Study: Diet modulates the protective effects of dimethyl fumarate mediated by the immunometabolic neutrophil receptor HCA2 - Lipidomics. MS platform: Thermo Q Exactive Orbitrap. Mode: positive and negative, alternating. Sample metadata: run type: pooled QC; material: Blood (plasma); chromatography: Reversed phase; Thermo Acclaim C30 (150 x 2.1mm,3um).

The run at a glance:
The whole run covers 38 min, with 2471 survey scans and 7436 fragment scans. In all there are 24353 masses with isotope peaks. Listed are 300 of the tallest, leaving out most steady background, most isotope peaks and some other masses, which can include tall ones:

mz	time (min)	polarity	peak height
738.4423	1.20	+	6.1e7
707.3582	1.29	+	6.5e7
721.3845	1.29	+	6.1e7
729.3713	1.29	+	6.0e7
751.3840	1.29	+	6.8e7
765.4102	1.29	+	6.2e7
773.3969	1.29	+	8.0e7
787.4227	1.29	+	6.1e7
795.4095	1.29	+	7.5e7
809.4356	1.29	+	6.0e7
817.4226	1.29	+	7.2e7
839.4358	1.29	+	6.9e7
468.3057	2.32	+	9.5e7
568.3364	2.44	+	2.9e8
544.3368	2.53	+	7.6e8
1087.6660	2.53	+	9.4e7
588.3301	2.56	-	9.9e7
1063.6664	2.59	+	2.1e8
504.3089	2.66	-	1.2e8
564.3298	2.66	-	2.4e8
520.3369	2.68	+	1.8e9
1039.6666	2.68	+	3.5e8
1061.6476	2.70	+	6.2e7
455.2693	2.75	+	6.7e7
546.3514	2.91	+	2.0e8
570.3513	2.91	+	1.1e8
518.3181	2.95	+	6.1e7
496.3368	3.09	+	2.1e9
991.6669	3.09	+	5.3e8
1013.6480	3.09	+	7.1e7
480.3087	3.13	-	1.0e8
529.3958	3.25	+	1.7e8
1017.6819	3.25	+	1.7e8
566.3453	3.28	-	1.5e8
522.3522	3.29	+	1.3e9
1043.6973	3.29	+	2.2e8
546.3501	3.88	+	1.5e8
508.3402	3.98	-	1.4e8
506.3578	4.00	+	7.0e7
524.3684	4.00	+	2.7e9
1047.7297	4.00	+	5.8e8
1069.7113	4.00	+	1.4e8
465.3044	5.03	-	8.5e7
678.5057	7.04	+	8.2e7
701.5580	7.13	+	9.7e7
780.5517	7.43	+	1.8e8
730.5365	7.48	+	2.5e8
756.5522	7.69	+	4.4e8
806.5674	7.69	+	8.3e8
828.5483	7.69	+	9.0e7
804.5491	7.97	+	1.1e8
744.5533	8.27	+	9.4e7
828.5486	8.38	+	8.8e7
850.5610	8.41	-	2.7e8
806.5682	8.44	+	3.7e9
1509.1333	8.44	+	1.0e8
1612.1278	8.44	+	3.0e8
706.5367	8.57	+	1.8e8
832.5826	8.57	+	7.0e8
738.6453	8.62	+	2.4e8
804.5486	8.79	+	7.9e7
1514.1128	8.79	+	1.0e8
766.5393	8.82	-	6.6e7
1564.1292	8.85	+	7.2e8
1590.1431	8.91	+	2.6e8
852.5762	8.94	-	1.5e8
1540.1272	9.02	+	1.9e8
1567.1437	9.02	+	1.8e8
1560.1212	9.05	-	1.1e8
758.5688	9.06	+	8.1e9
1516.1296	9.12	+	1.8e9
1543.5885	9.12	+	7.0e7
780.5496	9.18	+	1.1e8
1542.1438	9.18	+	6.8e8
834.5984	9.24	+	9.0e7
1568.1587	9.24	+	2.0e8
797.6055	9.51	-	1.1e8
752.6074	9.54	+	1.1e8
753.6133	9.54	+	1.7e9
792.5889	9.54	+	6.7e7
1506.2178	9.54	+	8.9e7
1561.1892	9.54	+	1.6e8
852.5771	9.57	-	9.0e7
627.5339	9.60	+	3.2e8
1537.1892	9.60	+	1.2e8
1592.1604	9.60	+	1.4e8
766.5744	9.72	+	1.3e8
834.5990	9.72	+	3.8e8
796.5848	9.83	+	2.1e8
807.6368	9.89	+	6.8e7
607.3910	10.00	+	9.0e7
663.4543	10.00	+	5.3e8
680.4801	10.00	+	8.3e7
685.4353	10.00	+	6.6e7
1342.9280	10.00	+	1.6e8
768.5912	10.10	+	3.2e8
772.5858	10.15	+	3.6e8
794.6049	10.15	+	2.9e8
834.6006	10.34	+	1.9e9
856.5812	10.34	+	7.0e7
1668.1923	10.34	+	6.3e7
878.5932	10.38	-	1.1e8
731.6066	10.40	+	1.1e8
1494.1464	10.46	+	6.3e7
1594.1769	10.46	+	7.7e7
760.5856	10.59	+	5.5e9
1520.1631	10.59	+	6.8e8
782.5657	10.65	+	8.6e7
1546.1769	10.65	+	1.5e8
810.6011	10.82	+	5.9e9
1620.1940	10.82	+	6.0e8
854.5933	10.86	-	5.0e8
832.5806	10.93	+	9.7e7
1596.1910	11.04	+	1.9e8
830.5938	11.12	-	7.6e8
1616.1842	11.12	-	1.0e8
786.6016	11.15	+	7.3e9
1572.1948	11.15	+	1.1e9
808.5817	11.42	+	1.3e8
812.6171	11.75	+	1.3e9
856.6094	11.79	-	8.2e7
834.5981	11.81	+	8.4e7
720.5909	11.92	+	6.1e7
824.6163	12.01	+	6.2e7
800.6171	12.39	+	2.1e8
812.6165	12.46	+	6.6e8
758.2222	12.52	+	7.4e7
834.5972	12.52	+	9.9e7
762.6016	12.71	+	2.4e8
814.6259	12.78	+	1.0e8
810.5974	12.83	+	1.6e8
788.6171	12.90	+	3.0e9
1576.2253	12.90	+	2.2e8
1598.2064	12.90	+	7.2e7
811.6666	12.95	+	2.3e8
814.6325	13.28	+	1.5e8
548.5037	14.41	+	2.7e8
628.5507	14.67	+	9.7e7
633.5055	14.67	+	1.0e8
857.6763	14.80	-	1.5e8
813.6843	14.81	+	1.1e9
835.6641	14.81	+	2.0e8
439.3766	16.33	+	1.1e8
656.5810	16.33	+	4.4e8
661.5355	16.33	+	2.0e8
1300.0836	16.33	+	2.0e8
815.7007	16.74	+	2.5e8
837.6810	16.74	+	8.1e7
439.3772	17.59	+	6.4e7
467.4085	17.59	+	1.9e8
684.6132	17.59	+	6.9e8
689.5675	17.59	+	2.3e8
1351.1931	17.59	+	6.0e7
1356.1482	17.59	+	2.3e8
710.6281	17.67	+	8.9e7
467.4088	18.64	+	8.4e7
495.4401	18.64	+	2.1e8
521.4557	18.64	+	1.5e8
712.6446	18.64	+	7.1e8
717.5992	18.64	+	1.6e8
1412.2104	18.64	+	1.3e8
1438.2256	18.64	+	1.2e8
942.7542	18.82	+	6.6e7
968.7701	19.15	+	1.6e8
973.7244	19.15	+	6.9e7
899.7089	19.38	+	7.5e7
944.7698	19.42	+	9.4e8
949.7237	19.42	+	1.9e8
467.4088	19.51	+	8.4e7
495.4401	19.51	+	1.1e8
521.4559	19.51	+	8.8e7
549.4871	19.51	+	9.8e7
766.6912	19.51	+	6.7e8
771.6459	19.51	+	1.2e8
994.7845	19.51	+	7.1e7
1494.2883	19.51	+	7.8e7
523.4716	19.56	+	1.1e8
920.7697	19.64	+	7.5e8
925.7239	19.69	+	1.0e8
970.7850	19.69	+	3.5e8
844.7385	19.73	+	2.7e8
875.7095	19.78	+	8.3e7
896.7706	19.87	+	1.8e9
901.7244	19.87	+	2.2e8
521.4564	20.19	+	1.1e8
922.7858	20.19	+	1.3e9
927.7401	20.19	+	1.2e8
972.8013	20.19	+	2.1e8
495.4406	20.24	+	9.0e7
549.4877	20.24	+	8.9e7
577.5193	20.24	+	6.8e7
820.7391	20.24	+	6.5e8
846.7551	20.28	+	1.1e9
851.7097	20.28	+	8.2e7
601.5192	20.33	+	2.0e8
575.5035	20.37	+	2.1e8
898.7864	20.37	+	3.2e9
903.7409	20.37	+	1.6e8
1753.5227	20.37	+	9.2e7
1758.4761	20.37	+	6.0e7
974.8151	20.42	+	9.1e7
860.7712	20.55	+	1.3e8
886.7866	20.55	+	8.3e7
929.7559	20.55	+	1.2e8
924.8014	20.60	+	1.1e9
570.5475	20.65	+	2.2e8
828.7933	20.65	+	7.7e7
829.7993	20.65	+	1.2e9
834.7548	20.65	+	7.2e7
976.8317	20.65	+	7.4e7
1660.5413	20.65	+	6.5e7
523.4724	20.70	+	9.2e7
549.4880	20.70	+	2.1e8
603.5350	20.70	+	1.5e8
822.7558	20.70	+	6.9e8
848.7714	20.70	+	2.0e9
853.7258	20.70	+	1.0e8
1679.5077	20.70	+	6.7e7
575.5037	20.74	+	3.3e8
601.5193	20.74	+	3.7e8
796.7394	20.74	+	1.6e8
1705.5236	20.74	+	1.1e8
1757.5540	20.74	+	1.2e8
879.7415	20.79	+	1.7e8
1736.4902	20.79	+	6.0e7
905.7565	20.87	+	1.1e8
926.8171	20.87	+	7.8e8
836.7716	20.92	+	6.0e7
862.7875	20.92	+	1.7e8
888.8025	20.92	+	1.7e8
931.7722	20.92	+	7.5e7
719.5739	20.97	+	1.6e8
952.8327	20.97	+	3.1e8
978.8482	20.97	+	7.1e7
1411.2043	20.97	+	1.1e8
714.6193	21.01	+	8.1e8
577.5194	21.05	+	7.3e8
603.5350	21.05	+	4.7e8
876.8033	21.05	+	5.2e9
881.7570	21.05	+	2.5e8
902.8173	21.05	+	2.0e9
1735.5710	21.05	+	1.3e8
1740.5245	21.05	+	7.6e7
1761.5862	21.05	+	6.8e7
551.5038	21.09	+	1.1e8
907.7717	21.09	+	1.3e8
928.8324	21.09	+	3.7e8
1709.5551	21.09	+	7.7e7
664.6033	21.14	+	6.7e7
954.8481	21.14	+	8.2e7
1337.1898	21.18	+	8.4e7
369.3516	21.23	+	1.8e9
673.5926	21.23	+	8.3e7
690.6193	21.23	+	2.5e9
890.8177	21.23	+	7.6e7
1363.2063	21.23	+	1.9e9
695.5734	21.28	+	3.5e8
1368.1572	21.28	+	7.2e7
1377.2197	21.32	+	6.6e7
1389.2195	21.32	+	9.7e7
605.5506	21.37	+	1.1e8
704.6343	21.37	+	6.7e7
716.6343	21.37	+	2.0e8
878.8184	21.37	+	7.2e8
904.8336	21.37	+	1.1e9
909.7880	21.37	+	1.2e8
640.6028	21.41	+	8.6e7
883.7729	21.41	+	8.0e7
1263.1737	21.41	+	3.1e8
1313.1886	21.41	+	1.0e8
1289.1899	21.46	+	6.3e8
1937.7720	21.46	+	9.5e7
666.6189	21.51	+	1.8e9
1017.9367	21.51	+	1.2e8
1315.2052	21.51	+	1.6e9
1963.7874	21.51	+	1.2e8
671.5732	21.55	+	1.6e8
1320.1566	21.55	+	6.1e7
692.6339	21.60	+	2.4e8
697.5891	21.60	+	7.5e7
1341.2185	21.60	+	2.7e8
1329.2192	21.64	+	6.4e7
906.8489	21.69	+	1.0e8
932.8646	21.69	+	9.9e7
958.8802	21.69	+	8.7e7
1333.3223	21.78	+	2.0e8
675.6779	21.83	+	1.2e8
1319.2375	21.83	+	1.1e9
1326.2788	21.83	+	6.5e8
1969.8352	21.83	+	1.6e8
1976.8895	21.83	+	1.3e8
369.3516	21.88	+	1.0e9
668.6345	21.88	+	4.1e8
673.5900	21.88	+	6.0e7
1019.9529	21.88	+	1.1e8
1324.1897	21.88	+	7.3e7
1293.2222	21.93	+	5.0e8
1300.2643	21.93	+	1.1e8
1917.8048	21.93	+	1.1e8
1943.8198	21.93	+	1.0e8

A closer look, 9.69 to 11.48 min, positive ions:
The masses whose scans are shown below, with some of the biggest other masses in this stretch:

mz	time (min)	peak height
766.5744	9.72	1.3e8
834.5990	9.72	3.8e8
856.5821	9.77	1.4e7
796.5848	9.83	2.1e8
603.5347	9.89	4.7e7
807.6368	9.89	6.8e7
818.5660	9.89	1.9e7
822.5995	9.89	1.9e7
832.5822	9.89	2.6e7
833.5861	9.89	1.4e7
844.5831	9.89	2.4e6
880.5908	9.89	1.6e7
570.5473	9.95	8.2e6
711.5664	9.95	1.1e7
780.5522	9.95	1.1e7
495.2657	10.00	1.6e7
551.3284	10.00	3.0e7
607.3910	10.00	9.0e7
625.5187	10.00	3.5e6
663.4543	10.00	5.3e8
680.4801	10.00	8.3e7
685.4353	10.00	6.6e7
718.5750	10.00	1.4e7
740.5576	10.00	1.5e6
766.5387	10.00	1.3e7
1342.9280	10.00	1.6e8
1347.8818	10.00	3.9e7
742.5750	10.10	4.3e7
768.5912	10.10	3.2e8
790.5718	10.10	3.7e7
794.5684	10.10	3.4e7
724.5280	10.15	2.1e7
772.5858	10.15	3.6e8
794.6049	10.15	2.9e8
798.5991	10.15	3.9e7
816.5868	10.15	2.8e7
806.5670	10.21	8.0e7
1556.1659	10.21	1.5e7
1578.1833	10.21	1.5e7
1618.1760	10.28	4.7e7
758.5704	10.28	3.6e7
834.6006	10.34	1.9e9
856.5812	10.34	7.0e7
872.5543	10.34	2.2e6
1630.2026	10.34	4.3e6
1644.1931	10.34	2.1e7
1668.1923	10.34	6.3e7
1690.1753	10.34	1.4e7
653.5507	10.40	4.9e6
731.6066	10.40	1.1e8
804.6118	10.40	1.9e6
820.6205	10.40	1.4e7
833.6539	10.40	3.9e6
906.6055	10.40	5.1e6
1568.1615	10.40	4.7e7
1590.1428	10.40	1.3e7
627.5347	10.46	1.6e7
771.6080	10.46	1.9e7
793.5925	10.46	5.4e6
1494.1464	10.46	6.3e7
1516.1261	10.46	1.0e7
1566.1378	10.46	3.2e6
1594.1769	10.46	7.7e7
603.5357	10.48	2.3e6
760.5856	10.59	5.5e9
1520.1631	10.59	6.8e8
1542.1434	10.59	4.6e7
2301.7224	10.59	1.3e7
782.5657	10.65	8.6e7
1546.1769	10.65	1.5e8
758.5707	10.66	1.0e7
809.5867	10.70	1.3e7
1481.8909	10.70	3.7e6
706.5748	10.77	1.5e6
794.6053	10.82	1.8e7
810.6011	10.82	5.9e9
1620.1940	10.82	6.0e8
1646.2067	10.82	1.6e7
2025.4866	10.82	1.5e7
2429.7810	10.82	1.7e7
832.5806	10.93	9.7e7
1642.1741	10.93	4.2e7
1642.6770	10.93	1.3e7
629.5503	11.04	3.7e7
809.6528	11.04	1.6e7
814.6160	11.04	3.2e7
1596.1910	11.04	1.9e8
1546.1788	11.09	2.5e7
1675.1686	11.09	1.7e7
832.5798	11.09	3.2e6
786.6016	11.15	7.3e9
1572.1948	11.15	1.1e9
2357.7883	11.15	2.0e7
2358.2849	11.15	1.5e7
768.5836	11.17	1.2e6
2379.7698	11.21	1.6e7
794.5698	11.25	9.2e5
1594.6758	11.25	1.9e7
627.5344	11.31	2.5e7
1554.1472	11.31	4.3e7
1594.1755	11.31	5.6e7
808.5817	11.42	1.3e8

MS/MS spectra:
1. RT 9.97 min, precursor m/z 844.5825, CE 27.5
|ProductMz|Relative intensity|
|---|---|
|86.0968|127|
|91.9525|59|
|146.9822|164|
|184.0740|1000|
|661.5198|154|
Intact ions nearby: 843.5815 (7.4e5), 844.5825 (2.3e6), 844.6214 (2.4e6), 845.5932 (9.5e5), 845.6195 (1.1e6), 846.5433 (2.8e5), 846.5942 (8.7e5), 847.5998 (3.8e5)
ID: Ion formula probably C49H83NO8P+. The spectrum may be mixed.

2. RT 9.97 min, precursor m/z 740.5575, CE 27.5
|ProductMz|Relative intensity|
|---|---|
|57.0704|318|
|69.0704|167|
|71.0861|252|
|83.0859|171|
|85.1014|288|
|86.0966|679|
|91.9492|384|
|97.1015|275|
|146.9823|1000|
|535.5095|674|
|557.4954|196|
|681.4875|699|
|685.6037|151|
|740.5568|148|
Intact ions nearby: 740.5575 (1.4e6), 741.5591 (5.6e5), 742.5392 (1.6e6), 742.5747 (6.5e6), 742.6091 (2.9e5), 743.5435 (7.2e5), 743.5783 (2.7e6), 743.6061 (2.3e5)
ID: Neutral losses: C3H9N to 681.4875. Likely formula C40H80NO7P ([M+Na]+, ion C40H80NNaO7P+).

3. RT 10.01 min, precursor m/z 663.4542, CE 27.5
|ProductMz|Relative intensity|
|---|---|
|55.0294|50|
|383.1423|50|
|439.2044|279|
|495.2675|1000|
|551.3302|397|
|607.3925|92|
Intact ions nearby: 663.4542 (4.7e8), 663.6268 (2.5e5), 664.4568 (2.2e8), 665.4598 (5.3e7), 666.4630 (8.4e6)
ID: Putatively Tris(2,4-di-tert-butylphenyl)phosphate (C42H63O4P, [M+H]+): c1cc(OP(=O)(Oc2ccc(C(C)(C)C)cc2C(C)(C)C)Oc2ccc(C(C)(C)C)cc2C(C)(C)C)c(C(C)(C)C)cc1C(C)(C)C

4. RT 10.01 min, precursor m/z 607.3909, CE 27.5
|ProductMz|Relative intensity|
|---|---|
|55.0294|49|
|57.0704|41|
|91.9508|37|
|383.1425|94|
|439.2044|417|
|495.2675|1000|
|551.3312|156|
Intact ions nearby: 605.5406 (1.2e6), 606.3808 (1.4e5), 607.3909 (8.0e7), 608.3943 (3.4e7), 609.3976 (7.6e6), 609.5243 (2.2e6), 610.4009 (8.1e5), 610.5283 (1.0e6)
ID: Neutral losses: C4H8 to 551.3312. Assigned product ions: 551.3312 C34H48O4P+, 495.2675 C30H40O4P+, 439.2044 C26H32O4P+, 383.1425 C22H24O4P+. Likely formula C38H55O4P ([M+H]+, ion C38H56O4P+).
Chance of each structure for C38H55O4P [M+H]+:
- 16% CC(C)(C)c1ccc(OP(=O)(Oc2ccc(C(C)(C)C)cc2C(C)(C)C)Oc2ccc(C(C)(C)C)cc2C(C)(C)C)cc1 (in silico)
- 4% (2-tert-butylphenyl) bis(2,4-ditert-butylphenyl) phosphate, CC(C)(C)c1ccc(OP(=O)(Oc2ccccc2C(C)(C)C)Oc2ccc(C(C)(C)C)cc2C(C)(C)C)c(C(C)(C)C)c1
- 80% other

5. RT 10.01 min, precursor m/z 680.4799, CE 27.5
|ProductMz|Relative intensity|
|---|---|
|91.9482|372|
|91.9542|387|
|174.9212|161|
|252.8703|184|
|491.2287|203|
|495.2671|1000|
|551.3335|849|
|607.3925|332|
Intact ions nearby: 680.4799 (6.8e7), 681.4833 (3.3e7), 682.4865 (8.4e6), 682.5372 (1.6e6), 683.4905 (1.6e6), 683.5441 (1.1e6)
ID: Appears at about the same time as scan 3, and the two masses fit one molecule, C42H63O4P, as [M+H]+ there and [M+NH4]+ here. [M+NH4]+ of C42H63O4P; best candidate, uncertain: Tris(2,4-di-tert-butylphenyl)phosphate, CC(C)(C)c1ccc(OP(=O)(Oc2ccc(C(C)(C)C)cc2C(C)(C)C)Oc2ccc(C(C)(C)C)cc2C(C)(C)C)c(C(C)(C)C)c1.
Chance of each structure for C42H63O4P [M+NH4]+:
- 50% Tris(2,4-di-tert-butylphenyl)phosphate, CC(C)(C)c1ccc(OP(=O)(Oc2ccc(C(C)(C)C)cc2C(C)(C)C)Oc2ccc(C(C)(C)C)cc2C(C)(C)C)c(C(C)(C)C)c1
- 5% tris(3,5-ditert-butylphenyl) phosphate, CC(C)(C)c1cc(OP(=O)(Oc2cc(C(C)(C)C)cc(C(C)(C)C)c2)Oc2cc(C(C)(C)C)cc(C(C)(C)C)c2)cc(C(C)(C)C)c1
- 4% tris(3,4-ditert-butylphenyl) phosphate, CC(C)(C)c1ccc(OP(=O)(Oc2ccc(C(C)(C)C)c(C(C)(C)C)c2)Oc2ccc(C(C)(C)C)c(C(C)(C)C)c2)cc1C(C)(C)C
- 3% tris(2,5-ditert-butylphenyl) phosphate, CC(C)(C)c1ccc(C(C)(C)C)c(OP(=O)(Oc2cc(C(C)(C)C)ccc2C(C)(C)C)Oc2cc(C(C)(C)C)ccc2C(C)(C)C)c1
- 38% other

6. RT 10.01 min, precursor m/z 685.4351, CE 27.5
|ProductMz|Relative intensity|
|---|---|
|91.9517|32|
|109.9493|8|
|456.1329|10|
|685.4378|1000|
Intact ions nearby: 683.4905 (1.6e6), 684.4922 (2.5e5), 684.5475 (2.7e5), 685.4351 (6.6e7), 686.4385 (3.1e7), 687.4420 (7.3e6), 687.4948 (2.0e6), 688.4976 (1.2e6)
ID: Appears at about the same time as scan 3, and the two masses fit one molecule, C42H63O4P, as [M+H]+ there and [M+Na]+ here. So this ion is probably C42H63NaO4P+.

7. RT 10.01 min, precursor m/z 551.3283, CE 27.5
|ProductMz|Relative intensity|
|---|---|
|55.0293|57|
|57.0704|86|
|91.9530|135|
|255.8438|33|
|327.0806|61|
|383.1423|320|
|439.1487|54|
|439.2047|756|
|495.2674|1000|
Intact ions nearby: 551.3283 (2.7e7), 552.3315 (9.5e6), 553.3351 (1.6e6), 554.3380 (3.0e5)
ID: Comes out with scan 3, whose fragments include this mass, so it may be a piece broken off in the ion source. Going by this scan only: Neutral losses: C4H8 to 495.2674. Fragments: 495.2674 C30H40O4P+, 439.2047 C26H32O4P+, 383.1423 C22H24O4P+. [M+H]+ of C34H47O4P; best candidate, uncertain: bis(2,4-ditert-butylphenyl) phenyl phosphate, CC(C)(C)c1ccc(OP(=O)(Oc2ccccc2)Oc2ccc(C(C)(C)C)cc2C(C)(C)C)c(C(C)(C)C)c1.
Chance of each structure for C34H47O4P [M+H]+:
- 54% bis(2,4-ditert-butylphenyl) phenyl phosphate, CC(C)(C)c1ccc(OP(=O)(Oc2ccccc2)Oc2ccc(C(C)(C)C)cc2C(C)(C)C)c(C(C)(C)C)c1
- 46% other

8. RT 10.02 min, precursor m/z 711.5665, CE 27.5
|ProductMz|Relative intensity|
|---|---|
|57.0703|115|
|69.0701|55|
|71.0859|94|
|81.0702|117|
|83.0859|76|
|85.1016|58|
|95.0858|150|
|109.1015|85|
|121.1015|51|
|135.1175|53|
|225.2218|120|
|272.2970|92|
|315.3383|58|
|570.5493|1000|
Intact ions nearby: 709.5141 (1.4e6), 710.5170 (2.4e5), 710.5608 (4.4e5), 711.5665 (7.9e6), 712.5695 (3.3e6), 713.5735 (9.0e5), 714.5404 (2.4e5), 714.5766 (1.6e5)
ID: Neutral losses: C2H8NO4P to 570.5493. Fragments with one fitting formula: 109.1015 C8H13+, 95.0858 C7H11+, 81.0702 C6H9+, 71.0859 C5H11+, 57.0703 C4H9+. Candidate ion formulas, none certain: C44H75N2O5+, score 0.11.

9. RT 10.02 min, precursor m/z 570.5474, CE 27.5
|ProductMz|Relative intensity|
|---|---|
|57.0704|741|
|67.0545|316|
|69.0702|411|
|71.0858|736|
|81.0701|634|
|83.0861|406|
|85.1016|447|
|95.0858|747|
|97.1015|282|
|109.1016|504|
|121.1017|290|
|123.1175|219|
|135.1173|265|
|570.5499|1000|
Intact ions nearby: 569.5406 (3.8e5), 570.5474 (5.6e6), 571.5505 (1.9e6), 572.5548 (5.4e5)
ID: Fragments with one fitting formula: 109.1016 C8H13+, 95.0858 C7H11+, 81.0701 C6H9+, 71.0858 C5H11+, 57.0704 C4H9+. Candidate ion formulas, none certain: C35H72NO4+, score 0.52.

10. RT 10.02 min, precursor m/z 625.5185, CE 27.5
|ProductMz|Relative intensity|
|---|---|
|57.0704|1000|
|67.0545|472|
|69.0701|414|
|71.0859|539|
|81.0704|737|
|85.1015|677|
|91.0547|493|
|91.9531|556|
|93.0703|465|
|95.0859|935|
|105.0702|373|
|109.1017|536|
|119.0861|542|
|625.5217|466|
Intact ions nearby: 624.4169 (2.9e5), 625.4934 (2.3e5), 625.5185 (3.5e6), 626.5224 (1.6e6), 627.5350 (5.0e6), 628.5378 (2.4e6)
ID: Ion formula C39H70NaO4+; adduct and structure open. This ion alone may not settle the call.

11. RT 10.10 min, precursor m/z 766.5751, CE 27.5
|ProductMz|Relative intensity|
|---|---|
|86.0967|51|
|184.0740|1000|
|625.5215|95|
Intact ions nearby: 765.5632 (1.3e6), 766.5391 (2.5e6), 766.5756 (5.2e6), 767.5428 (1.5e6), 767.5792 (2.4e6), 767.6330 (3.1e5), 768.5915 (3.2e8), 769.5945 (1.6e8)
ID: Assigned product ions: 184.0740 C5H15NO4P+, 86.0967 C5H12N+. Ion formula C44H81NO7P+; adduct and structure open. Class: Glycerophospholipids.

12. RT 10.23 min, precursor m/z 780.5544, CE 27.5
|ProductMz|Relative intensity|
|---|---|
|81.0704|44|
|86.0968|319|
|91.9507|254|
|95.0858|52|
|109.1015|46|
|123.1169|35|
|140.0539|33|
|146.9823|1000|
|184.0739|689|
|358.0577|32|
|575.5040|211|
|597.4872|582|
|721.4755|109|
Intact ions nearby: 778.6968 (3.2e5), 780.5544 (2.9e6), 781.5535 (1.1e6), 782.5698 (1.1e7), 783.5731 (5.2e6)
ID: Fragments: 146.9823 C2H5NaO4P+, 95.0858 C7H11+, 86.0968 C5H12N+. Likely formula C42H80NO8P ([M+Na]+, ion C42H80NNaO8P+).

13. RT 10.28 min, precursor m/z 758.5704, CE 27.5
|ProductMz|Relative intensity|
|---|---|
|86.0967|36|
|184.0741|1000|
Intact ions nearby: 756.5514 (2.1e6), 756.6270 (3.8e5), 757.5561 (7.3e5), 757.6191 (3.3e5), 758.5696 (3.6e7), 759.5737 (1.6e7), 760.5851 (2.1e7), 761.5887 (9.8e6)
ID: [M+H]+ of PC 34:2, C42H80NO8P.

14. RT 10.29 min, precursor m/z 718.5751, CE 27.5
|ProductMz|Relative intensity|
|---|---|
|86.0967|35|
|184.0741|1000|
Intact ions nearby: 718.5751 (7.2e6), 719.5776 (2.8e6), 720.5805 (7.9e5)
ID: This mass peaks at the same time as that of scan 2, and together they fit one molecule, C40H80NO7P, as [M+Na]+ there and [M+H]+ here. [M+H]+ of PC O-32:1, C40H80NO7P.

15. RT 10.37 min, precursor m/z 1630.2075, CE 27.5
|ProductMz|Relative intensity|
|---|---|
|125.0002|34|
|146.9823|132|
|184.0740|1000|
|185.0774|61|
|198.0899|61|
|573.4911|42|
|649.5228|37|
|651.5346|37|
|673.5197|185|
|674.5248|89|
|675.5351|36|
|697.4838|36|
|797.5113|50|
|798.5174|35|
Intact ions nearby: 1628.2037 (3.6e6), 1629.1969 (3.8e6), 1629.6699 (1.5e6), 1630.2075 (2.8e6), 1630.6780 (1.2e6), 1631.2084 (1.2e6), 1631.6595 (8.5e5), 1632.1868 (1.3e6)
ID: Tentatively the lipid PC O-36:2;O2 (C44H86NO9P, [2M+Na]+). This ion alone may not settle the call.

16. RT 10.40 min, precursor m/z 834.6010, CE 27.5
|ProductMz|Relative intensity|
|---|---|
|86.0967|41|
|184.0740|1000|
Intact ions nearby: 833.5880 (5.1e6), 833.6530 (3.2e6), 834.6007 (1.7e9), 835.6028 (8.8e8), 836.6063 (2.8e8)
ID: Assigned ions: 184.0740 C5H15NO4P+, 86.0967 C5H12N+. [M+H]+ of PC 40:6, C48H84NO8P.

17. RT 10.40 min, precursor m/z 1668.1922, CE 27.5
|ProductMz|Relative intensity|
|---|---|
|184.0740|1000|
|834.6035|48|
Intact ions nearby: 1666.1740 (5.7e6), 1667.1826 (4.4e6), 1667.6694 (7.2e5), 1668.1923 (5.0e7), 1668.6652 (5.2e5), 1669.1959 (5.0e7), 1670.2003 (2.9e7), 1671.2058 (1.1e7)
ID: Comes out with scan 16, and the two masses fit one molecule, C48H84NO8P, as [M+H]+ there and [2M+H]+ here. [2M+H]+ of PC 40:6, C48H84NO8P. This ion alone may not settle the call.

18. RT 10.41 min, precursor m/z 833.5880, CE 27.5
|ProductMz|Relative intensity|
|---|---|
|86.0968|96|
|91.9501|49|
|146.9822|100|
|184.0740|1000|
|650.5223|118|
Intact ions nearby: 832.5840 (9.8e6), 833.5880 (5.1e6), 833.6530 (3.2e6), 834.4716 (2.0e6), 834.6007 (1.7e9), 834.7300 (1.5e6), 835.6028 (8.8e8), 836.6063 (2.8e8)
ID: Ion formula probably C46H84NNaO8P+. The selected precursor is its M+1 isotope peak.

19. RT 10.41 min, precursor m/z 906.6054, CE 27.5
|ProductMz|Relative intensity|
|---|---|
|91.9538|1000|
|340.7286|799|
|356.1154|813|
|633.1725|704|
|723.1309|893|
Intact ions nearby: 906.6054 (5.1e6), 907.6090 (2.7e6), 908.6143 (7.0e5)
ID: Ion formula probably C47H89NO13P+. This ion alone may not settle the call. Much of the strong signal is not assigned to this ion.

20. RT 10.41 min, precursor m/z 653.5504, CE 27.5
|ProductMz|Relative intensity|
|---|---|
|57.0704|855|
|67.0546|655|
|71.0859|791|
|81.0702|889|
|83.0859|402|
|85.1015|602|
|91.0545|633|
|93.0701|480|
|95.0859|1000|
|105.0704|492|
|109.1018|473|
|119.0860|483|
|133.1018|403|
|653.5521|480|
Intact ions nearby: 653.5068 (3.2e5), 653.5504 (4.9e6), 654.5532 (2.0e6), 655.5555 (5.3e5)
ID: Likely formula C43H74O5 ([M+H-H2O]+, ion C43H73O4+).

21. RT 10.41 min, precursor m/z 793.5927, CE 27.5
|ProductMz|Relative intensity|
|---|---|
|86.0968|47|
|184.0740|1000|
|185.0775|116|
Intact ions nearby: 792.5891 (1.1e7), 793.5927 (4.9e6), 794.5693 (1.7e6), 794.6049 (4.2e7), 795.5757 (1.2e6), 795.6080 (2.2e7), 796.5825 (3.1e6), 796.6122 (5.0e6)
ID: Likely the lipid PC O-38:6 (C46H82NO7P, [M+H]+). The selected precursor is its M+1 isotope peak.

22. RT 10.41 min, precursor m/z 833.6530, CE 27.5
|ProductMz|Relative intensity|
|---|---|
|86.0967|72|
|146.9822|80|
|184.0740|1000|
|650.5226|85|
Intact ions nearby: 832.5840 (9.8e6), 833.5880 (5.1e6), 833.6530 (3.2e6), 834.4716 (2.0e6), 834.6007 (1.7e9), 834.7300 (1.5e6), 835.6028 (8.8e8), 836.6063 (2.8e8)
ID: Tentatively the lipid SM 44:6;O2 (C49H89N2O6P, [M+H]+). The spectrum may be mixed.

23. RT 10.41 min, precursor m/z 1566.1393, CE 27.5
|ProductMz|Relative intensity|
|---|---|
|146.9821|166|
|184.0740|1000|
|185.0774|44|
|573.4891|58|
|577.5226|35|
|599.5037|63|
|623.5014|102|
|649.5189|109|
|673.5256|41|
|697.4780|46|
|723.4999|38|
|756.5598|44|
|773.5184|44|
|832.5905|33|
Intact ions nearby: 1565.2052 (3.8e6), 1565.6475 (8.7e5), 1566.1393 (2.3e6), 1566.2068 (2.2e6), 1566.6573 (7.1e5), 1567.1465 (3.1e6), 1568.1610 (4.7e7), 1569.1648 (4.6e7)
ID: Ion formula probably C86H164N2NaO16P2+. The spectrum may be mixed.

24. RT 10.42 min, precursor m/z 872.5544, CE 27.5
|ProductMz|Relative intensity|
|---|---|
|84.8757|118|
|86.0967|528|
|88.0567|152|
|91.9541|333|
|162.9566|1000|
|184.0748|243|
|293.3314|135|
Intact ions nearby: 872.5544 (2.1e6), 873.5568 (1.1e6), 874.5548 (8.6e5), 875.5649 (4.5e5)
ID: Appears at about the same time as scan 16, and the two masses fit one molecule, C48H84NO8P, as [M+H]+ there and [M+K]+ here. Likely the lipid PC 40:6 (C48H84NO8P, [M+K]+). This ion alone may not settle the call.

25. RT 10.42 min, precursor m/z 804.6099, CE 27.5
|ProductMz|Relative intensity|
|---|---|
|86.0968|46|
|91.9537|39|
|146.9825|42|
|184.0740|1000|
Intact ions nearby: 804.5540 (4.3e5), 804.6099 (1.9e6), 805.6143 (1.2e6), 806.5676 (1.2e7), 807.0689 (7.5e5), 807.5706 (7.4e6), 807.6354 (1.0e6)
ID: Peaks explained: 184.0740 C5H15NO4P+, 86.0968 C5H12N+. Likely formula C44H86NO9P ([M+H]+, ion C44H87NO9P+).

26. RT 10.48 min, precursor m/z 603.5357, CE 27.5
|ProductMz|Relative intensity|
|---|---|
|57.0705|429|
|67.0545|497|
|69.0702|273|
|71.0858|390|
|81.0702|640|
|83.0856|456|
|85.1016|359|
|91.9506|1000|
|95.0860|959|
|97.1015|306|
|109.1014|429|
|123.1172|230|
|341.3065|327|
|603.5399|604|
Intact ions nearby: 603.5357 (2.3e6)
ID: Ion formula probably C39H71O4+.

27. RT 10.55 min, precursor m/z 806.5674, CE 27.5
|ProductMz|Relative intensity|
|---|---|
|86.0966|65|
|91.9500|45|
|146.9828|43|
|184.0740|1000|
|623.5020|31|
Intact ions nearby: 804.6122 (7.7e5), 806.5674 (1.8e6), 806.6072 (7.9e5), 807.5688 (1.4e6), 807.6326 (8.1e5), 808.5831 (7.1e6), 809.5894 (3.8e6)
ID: [M+H]+ of PC 38:6, C46H80NO8P.

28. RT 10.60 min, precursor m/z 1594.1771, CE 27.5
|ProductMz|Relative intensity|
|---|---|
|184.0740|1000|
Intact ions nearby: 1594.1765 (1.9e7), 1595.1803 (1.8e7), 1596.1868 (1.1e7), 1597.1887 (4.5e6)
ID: Likely the lipid PC 36:2 (C44H84NO8P, [2M+Na]+). This ion alone may not settle the call.

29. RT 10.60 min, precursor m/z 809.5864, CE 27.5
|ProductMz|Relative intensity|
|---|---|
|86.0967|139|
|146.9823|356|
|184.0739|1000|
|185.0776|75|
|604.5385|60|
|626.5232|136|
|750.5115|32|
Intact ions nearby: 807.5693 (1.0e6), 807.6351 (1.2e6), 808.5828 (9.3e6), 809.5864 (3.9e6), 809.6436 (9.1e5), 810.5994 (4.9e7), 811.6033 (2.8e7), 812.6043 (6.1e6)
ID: Ion formula probably C44H84NNaO8P+. The selected precursor is its M+1 isotope peak.

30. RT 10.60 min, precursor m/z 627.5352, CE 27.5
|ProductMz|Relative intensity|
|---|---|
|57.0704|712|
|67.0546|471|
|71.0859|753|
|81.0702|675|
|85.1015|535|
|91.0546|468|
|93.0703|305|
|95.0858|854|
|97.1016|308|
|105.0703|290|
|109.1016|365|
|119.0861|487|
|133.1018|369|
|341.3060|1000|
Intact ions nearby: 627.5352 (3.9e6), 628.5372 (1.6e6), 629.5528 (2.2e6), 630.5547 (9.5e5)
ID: Ion formula probably C41H71O4+.

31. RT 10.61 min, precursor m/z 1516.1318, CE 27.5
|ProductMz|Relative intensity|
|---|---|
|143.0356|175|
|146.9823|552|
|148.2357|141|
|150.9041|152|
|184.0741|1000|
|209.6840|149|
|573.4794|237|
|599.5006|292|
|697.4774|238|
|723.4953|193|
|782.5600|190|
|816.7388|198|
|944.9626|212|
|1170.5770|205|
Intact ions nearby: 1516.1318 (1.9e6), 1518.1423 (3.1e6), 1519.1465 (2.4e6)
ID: Ion formula C84H161N2O16P2+; adduct and structure open. This ion alone may not settle the call. Much of the strong signal is not assigned to this ion.

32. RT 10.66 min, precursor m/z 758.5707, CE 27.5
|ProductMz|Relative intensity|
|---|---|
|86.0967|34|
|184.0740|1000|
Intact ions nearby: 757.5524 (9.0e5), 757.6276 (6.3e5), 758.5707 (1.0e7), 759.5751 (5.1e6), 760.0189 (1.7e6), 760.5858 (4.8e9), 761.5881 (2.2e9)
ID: [M+H]+ of PC 34:2, C42H80NO8P.

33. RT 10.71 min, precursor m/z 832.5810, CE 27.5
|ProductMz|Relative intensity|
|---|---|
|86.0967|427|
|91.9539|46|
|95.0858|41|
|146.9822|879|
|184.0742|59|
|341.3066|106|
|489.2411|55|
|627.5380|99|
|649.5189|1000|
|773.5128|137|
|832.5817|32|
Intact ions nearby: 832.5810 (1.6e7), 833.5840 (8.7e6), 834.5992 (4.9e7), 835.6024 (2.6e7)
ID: Fragments: 773.5128 C43H75NaO8P+, 489.2411 C25H39NaO6P+, 341.3066 C21H41O3+, 146.9822 C2H5NaO4P+, 95.0858 C7H11+, 86.0967 C5H12N+. Likely formula C46H84NO8P ([M+Na]+, ion C46H84NNaO8P+).

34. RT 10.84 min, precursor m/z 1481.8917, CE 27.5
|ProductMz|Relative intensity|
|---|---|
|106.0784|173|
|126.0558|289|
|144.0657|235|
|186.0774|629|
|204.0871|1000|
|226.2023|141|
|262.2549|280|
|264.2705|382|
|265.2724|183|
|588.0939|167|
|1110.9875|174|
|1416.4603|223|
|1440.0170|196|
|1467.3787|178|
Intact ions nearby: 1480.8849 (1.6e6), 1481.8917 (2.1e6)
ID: Fragments with one fitting formula: 144.0657 C6H10NO3+, 126.0558 C6H8NO2+.

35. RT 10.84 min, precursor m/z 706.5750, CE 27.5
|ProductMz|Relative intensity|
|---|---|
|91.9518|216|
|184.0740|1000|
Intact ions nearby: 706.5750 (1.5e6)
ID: Lipid: PC O-31:0 (C39H80NO7P, [M+H]+).

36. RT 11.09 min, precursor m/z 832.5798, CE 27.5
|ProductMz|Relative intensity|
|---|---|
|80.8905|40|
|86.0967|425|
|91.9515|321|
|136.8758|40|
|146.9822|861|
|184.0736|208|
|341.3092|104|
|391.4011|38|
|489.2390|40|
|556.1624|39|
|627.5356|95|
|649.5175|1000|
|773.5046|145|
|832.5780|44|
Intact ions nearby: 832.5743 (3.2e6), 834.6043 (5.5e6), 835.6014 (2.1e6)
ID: Peaks explained: 489.2390 C25H39NaO6P+, 146.9822 C2H5NaO4P+, 86.0967 C5H12N+. Likely formula C46H84NO8P ([M+Na]+, ion C46H84NNaO8P+). Class: Glycerophospholipids.

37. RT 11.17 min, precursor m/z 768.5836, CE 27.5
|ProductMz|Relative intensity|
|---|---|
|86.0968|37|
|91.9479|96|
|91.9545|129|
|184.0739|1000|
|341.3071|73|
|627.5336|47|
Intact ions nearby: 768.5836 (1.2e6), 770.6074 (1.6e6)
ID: Fragment formulas: 627.5336 C41H71O4+, 341.3071 C21H41O3+, 184.0739 C5H15NO4P+. Ion formula probably C44H83NO7P+. Class: Glycerophospholipids.

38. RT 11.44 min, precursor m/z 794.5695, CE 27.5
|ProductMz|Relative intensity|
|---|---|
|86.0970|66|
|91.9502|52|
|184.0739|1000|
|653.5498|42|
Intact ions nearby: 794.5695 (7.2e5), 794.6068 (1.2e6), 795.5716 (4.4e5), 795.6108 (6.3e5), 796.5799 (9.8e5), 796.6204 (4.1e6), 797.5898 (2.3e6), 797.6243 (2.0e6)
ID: Likely formula C45H80NO8P ([M+H]+, ion C45H81NO8P+). Class: Glycerophospholipids.

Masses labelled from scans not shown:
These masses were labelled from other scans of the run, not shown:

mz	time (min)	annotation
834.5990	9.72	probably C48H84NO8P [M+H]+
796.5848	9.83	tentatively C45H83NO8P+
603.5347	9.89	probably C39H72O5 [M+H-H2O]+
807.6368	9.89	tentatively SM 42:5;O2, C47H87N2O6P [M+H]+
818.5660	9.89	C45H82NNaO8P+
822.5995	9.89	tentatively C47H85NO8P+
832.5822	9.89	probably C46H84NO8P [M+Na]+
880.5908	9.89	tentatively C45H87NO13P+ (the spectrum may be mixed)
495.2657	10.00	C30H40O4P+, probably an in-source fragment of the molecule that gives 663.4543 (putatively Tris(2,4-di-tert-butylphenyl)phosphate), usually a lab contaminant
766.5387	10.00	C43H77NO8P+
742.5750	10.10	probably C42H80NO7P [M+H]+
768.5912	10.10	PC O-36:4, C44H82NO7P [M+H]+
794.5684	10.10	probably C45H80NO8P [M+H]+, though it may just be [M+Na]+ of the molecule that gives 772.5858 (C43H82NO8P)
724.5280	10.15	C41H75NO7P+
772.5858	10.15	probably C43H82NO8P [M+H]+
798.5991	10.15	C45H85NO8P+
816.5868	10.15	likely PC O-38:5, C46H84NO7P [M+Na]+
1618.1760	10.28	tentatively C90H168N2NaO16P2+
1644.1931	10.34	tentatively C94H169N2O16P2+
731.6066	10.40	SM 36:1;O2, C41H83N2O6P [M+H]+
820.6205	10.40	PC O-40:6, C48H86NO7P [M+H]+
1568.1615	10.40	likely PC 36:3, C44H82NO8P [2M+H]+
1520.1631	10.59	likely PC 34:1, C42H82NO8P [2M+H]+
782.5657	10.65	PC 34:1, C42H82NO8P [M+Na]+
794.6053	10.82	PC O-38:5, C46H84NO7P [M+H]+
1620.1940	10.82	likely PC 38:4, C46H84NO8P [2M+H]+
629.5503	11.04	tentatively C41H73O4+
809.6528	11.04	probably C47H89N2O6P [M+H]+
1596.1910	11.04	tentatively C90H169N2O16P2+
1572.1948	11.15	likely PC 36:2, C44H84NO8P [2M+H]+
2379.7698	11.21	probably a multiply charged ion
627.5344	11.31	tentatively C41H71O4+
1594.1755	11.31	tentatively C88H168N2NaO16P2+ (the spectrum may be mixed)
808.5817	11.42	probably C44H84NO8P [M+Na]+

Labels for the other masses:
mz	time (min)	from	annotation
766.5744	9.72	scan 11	C44H81NO7P+
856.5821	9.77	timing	probably [M+Na]+ of the molecule that gives 834.5990 (C48H84NO8P)
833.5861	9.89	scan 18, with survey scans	probably an isotope peak of 832.5822
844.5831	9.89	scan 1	tentatively C49H83NO8P+ (the spectrum may be mixed)
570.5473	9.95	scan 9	unknown
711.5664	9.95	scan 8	unknown
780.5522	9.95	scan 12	probably C42H80NO8P [M+Na]+
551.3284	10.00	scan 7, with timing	tentatively bis(2,4-ditert-butylphenyl) phenyl phosphate, C34H47O4P [M+H]+, usually a lab contaminant, though it may just be an in-source fragment of the molecule that gives 663.4543 (putatively Tris(2,4-di-tert-butylphenyl)phosphate), usually a lab contaminant
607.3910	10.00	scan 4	probably C38H55O4P [M+H]+
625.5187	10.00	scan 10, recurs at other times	probably C39H70NaO4+ (perhaps background, or a peak's tail)
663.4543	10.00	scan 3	putatively Tris(2,4-di-tert-butylphenyl)phosphate, C42H63O4P [M+H]+, usually a lab contaminant
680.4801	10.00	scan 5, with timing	probably [M+NH4]+ of the molecule that gives 663.4543 (putatively Tris(2,4-di-tert-butylphenyl)phosphate), usually a lab contaminant
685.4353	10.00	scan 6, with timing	probably [M+Na]+ of the molecule that gives 663.4543 (putatively Tris(2,4-di-tert-butylphenyl)phosphate), usually a lab contaminant
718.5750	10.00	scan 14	PC O-32:1, C40H80NO7P [M+H]+
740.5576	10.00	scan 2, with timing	probably [M+Na]+ of the molecule that gives 718.5750 (PC O-32:1)
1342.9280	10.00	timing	probably [2M+NH4]+ of the molecule that gives 663.4543 (putatively Tris(2,4-di-tert-butylphenyl)phosphate), usually a lab contaminant
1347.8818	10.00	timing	probably [2M+Na]+ of the molecule that gives 663.4543 (putatively Tris(2,4-di-tert-butylphenyl)phosphate), usually a lab contaminant
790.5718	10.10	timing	probably [M+Na]+ of the molecule that gives 768.5912 (PC O-36:4)
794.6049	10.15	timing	probably [M+H]+ of the molecule that gives 816.5868 (likely PC O-38:5)
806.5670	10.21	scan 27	PC 38:6, C46H80NO8P [M+H]+
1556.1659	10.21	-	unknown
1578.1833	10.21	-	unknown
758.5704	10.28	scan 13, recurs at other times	PC 34:2, C42H80NO8P [M+H]+ (perhaps background, or a peak's tail)
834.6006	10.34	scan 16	PC 40:6, C48H84NO8P [M+H]+
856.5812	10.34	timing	probably [M+Na]+ of the molecule that gives 834.6006 (PC 40:6)
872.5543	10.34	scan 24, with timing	probably [M+K]+ of the molecule that gives 834.6006 (PC 40:6)
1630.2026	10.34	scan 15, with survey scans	probably an isotope peak of 1628.1975, and not the ion that its scan alone suggests
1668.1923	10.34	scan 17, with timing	probably [2M+H]+ of the molecule that gives 834.6006 (PC 40:6)
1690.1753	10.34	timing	probably [2M+Na]+ of the molecule that gives 834.6006 (PC 40:6)
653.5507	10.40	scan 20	probably C43H74O5 [M+H-H2O]+
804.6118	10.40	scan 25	probably C44H86NO9P [M+H]+
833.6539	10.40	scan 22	tentatively SM 44:6;O2, C49H89N2O6P [M+H]+ (the spectrum may be mixed)
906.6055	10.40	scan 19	tentatively C47H89NO13P+ (the spectrum may be mixed)
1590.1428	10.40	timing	probably [2M+Na]+ of the molecule that gives 1568.1615 (likely PC 36:3)
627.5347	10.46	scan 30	tentatively C41H71O4+
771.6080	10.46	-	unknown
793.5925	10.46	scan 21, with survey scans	probably an isotope peak of 792.5883
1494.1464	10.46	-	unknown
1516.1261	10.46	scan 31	probably C84H161N2O16P2+ (the spectrum may be mixed)
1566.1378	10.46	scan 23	tentatively C86H164N2NaO16P2+ (the spectrum may be mixed)
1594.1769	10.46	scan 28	likely PC 36:2, C44H84NO8P [2M+Na]+
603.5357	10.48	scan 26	tentatively C39H71O4+
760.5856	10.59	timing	probably [M+H]+ of the molecule that gives 782.5657 (PC 34:1)
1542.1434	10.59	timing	probably [2M+Na]+ of the molecule that gives 782.5657 (PC 34:1)
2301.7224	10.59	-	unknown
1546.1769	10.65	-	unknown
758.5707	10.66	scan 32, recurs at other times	PC 34:2, C42H80NO8P [M+H]+ (perhaps background, or a peak's tail)
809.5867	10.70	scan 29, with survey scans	probably an isotope peak of 808.5831
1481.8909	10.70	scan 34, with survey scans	probably an isotope peak of 1480.8893
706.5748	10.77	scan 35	PC O-31:0, C39H80NO7P [M+H]+
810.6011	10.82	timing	probably [M+H]+ of the molecule that gives 1620.1940 (likely PC 38:4)
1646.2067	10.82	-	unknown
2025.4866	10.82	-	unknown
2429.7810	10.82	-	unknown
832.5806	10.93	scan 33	probably C46H84NO8P [M+Na]+
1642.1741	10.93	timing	probably [2M+Na]+ of the molecule that gives 832.5806 (C46H84NO8P)
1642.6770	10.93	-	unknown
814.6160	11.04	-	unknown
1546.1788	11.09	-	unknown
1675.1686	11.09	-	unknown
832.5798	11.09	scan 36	probably C46H84NO8P [M+Na]+
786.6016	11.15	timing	probably [M+H]+ of the molecule that gives 1572.1948 (likely PC 36:2)
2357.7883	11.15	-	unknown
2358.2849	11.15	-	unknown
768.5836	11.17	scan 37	tentatively C44H83NO7P+
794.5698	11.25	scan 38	probably C45H80NO8P [M+H]+
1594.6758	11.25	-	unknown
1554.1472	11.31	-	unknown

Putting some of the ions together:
- At 9.72 min, 2 masses probably come from one molecule, C48H84NO8P: 834.5990 [M+H]+ and 856.5821 [M+Na]+.
- At 10.00 min, 6 masses probably come from one molecule, putatively Tris(2,4-di-tert-butylphenyl)phosphate (C42H63O4P), usually a lab contaminant: 663.4543 [M+H]+, 685.4353 [M+Na]+, 680.4801 [M+NH4]+, 1347.8818 [2M+Na]+, 1342.9280 [2M+NH4]+ and 495.2657 fragment.
- At 10.00 min, 2 masses probably come from one molecule, PC O-32:1 (C40H80NO7P): 718.5750 [M+H]+ and 740.5576 [M+Na]+.
- At 10.10 min, 2 masses probably come from one molecule, PC O-36:4 (C44H82NO7P): 768.5912 [M+H]+ and 790.5718 [M+Na]+.
- At 10.15 min, 2 masses probably come from one molecule, likely PC O-38:5 (C46H84NO7P): 816.5868 [M+Na]+ and 794.6049 [M+H]+.
- At 10.34 min, 5 masses probably come from one molecule, PC 40:6 (C48H84NO8P): 834.6006 [M+H]+, 856.5812 [M+Na]+, 872.5543 [M+K]+, 1668.1923 [2M+H]+ and 1690.1753 [2M+Na]+.
- At 10.40 min, 2 masses probably come from one molecule, likely PC 36:3 (C44H82NO8P): 1568.1615 [2M+H]+ and 1590.1428 [2M+Na]+.
- At 10.65 min, 3 masses probably come from one molecule, PC 34:1 (C42H82NO8P): 782.5657 [M+Na]+, 760.5856 [M+H]+ and 1542.1434 [2M+Na]+.
- At 10.82 min, 2 masses probably come from one molecule, likely PC 38:4 (C46H84NO8P): 1620.1940 [2M+H]+ and 810.6011 [M+H]+.
- At 10.93 min, 2 masses probably come from one molecule, C46H84NO8P: 832.5806 [M+Na]+ and 1642.1741 [2M+Na]+.
- At 11.15 min, 2 masses probably come from one molecule, likely PC 36:2 (C44H84NO8P): 1572.1948 [2M+H]+ and 786.6016 [M+H]+.